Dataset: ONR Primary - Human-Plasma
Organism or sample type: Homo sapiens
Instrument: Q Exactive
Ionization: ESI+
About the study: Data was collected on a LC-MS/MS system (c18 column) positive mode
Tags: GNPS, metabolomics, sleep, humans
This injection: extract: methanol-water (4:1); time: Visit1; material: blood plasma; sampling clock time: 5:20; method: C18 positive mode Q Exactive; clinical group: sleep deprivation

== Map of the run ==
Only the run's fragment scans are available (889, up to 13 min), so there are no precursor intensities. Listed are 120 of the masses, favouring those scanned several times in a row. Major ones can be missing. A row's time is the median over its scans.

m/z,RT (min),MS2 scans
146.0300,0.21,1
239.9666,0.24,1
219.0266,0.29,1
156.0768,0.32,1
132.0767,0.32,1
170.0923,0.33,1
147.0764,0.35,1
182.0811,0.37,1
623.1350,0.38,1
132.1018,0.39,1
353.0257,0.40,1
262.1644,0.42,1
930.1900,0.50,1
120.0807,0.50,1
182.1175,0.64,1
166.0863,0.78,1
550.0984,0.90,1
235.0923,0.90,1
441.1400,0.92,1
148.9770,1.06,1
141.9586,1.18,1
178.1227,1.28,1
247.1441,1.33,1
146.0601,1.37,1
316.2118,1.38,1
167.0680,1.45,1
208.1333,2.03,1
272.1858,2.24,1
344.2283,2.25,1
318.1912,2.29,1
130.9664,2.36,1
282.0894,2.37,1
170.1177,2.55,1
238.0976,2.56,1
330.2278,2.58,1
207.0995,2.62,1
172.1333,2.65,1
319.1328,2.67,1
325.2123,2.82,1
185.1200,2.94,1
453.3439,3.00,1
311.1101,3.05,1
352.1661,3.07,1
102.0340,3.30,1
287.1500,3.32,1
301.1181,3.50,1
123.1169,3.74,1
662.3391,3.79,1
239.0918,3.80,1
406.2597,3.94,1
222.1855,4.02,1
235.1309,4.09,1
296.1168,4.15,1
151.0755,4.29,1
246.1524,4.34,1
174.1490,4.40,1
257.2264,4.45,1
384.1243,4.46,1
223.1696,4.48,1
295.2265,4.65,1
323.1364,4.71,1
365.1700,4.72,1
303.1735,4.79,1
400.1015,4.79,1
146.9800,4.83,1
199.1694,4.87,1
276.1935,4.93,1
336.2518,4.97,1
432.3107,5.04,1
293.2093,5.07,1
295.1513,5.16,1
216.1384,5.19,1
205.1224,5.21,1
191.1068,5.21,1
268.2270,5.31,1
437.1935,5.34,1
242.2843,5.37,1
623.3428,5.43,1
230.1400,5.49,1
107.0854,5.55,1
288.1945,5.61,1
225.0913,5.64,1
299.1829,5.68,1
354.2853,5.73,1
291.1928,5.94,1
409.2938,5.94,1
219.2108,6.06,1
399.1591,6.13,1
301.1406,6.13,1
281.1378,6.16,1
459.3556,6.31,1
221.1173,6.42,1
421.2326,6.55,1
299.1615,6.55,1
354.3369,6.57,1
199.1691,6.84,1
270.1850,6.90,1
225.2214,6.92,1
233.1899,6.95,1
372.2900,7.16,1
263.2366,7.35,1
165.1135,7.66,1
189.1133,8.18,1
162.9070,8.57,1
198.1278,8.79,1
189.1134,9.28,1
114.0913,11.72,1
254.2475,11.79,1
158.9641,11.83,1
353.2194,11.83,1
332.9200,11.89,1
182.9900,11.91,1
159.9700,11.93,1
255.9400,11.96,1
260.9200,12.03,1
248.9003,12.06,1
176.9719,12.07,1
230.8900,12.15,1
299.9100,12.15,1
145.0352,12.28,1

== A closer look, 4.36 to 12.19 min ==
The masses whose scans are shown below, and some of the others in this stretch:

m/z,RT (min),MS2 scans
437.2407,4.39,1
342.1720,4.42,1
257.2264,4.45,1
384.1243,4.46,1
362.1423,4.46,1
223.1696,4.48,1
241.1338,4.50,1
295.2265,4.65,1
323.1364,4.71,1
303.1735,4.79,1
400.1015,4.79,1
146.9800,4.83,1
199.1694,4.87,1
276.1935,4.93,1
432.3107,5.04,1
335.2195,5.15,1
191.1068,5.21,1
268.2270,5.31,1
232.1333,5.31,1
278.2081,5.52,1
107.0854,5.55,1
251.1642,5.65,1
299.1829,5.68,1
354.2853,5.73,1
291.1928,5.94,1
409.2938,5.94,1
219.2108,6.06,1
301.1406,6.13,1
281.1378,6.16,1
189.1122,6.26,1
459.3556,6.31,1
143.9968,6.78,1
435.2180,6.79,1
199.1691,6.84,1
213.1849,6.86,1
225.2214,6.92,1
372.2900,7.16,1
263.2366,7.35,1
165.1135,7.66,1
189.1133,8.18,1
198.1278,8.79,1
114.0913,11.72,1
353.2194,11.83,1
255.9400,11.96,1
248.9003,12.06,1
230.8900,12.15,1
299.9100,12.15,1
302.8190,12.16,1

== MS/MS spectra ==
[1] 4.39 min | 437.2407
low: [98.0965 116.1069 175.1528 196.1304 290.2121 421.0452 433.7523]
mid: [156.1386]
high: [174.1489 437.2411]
Tentative composition C24H34N2NaO4+. Another ion of the same compound would help confirm this. (p = 0.65).
Annotated peaks: 98.0965 C6H12N+; 156.1386 C9H18NO+; 174.1489 C9H20NO2+; 437.2411 precursor

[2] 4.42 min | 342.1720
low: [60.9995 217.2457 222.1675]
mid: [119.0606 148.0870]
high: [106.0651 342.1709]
Low-mass fragments fit 148.0870 C8H10N3+, 119.0606 C7H7N2+, 106.0651 C7H8N+. Tentative formulas, best first: C20H25ClN3+ 0.08. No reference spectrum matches.

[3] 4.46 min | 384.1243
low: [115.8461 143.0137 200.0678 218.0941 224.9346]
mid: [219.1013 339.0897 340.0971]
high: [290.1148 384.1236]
Tentative formulas, best first: C21H19FNO5+ 0.34; C19H23NNaO4S+ 0.22. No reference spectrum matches.

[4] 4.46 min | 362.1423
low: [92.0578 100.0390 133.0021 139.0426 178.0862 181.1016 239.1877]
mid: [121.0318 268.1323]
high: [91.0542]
Tentative formulas, best first: C19H24NO4S+ 0.64. The first would be C19H23NO4S as [M+H]+. Assuming C19H24NO4S+: assigned ions: 268.1323 C17H18NO2+, 181.1016 C14H13+, 178.0862 C10H12NO2+, 121.0318 C4H9O2S+, 91.0542 C7H7+. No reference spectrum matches.

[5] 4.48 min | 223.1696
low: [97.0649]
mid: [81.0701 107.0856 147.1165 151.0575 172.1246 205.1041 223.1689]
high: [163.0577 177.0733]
Tentative composition C14H23O2+.

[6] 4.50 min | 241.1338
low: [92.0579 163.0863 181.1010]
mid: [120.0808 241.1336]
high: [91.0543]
[M+H]+ of C15H16N2O; best candidate, uncertain: 1,3-Dibenzylurea, O=C(NCc1ccccc1)NCc1ccccc1. (p = 0.52).
Annotated peaks: 91.0543 C7H7+; 120.0808 C8H10N+; 241.1336 precursor
Chance of each structure for C15H16N2O [M+H]+: 1,3-Dibenzylurea, O=C(NCc1ccccc1)NCc1ccccc1 0.52; other 0.48

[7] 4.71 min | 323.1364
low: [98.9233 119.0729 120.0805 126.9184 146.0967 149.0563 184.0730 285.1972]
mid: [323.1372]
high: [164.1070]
Tentative composition C17H20N2NaO3+. (p = 0.62).
Annotated peaks: 120.0805 C8H10N+; 146.0967 C10H12N+; 149.0563 C7H10NaO2+; 164.1070 C10H14NO+; 323.1372 precursor
Chance of each structure for C17H20N2O3 [M+Na]+: Bifenazate, COc1ccc(-c2ccccc2)cc1NNC(=O)OC(C)C 0.15; other 0.85

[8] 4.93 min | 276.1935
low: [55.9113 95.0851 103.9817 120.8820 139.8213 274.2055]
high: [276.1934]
The ion is C15H27NNaO2+. Another ion of the same compound would help confirm this.

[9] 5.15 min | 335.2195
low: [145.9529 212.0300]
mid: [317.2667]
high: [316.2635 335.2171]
Tentative composition C18H32NaO4+.

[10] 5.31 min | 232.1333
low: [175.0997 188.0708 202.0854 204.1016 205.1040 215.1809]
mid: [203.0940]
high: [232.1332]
Likely 7-Diethylamino-4-methylcoumarin, CCN(CC)c1ccc2c(C)cc(=O)oc2c1 (C14H17NO2, [M+H]+). (p = 0.86).
Annotated peaks: 188.0708 C11H10NO2+ (C3H8 lost); 203.0940 C12H13NO2+•; 204.1016 C12H14NO2+ (C2H4 lost); 232.1332 precursor
Chance of each structure for C14H17NO2 [M+H]+: 7-Diethylamino-4-methylcoumarin, CCN(CC)c1ccc2c(C)cc(=O)oc2c1 0.86; other 0.14

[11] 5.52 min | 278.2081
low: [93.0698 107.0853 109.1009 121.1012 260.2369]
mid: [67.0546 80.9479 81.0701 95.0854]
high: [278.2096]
Low-mass fragments fit 109.1009 C8H13+, 95.0854 C7H11+, 81.0701 C6H9+, 67.0546 C5H7+. No formula scored well. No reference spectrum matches.

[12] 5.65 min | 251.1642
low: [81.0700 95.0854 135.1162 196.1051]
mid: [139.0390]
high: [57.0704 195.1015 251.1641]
Likely 3,5-Di-Tert-Butyl-4-Hydroxybenzoic Acid, CC(C)(C)c1cc(C(=O)O)cc(C(C)(C)C)c1O (C15H22O3, [M+H]+). (p = 0.71).
Annotated peaks: 57.0704 C4H9+; 139.0390 C7H7O3+; 195.1015 C11H15O3+ (C4H8 lost); 251.1641 precursor
Chance of each structure for C15H22O3 [M+H]+: 3,5-Di-Tert-Butyl-4-Hydroxybenzoic Acid, CC(C)(C)c1cc(C(=O)O)cc(C(C)(C)C)c1O 0.71; other 0.29

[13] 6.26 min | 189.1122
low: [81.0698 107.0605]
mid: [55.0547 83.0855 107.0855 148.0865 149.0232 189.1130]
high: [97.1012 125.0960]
[M+H]+ of C9H16O4; best candidate, uncertain: Azelaic acid, O=C(O)CCCCCCCC(=O)O. (p = 0.61).
Annotated peaks: 55.0547 C4H7+; 81.0698 C6H9+; 83.0855 C6H11+; 97.1012 C7H13+ (C2H4O4 lost); 107.0855 C8H11+; 125.0960 C8H13O+ (CH2O2 + H2O lost); 189.1130 precursor
Chance of each structure for C9H16O4 [M+H]+: Azelaic acid, O=C(O)CCCCCCCC(=O)O 0.61; other 0.39

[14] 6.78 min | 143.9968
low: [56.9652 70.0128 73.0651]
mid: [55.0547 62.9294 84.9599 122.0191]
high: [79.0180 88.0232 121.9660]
Low-mass fragments fit 79.0180 C5H3O+. No formula scored well. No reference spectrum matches.

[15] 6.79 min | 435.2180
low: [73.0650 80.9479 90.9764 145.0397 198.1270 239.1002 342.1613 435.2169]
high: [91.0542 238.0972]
Ion C28H27N4O+, likely [M+H]+ of C28H26N4O; structure open. (p = 0.81).
Annotated peaks: 91.0542 C7H7+; 145.0397 C8H5N2O+; 198.1270 C14H16N+; 238.0972 C14H12N3O+; 435.2169 precursor
Chance of each structure for C28H26N4O [M+H]+: O=C(NC(=Nc1ccccc1)Nc1ccccc1)N(Cc1ccccc1)Cc1ccccc1 (in silico) 0.21; other 0.79

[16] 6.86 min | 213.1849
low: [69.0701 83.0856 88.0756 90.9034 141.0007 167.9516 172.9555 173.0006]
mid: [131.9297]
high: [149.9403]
Reads as inorganic or metal-containing ion. (p = 0.80)

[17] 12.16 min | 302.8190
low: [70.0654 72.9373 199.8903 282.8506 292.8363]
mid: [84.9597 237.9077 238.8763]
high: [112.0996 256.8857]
Reads as inorganic or metal-containing ion. (p = 0.80)

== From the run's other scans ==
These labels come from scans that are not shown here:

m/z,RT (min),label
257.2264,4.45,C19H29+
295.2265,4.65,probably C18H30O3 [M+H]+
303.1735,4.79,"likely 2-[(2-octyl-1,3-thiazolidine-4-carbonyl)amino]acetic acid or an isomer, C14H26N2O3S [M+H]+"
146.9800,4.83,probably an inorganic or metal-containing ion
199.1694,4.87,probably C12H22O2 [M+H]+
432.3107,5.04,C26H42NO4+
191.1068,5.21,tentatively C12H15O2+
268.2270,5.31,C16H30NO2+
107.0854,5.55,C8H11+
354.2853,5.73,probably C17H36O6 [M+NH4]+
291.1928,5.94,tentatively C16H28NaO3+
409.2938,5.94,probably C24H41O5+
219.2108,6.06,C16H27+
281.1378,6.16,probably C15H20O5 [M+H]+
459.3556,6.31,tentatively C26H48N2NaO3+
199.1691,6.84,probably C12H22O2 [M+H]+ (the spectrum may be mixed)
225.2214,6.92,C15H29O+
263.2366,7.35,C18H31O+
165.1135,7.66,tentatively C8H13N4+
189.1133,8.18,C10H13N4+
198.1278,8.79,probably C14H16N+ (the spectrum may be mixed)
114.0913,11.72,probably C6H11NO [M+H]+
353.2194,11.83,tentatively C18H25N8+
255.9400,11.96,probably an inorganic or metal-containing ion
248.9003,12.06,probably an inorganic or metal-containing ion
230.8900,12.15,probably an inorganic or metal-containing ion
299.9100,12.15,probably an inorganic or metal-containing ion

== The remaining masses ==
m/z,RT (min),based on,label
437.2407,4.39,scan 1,tentatively C24H34N2NaO4+
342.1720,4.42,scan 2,unassigned
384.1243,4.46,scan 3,unassigned
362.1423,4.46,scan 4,unassigned
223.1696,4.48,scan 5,tentatively C14H23O2+
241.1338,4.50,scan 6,"tentatively 1,3-Dibenzylurea, C15H16N2O [M+H]+"
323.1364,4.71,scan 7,tentatively C17H20N2NaO3+
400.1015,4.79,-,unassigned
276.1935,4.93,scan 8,probably C15H27NNaO2+
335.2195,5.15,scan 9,tentatively C18H32NaO4+
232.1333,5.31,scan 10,"likely 7-Diethylamino-4-methylcoumarin, C14H17NO2 [M+H]+, usually a lab contaminant"
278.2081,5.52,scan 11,unassigned
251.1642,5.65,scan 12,"likely 3,5-Di-Tert-Butyl-4-Hydroxybenzoic Acid, C15H22O3 [M+H]+, usually a lab contaminant"
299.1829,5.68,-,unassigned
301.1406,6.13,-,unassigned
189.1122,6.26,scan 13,"tentatively Azelaic acid, C9H16O4 [M+H]+"
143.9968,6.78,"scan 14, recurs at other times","unassigned (perhaps background, or a peak's tail)"
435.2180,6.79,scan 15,probably C28H26N4O [M+H]+
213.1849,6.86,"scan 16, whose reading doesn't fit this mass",unassigned
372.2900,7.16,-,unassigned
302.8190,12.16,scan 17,probably an inorganic or metal-containing ion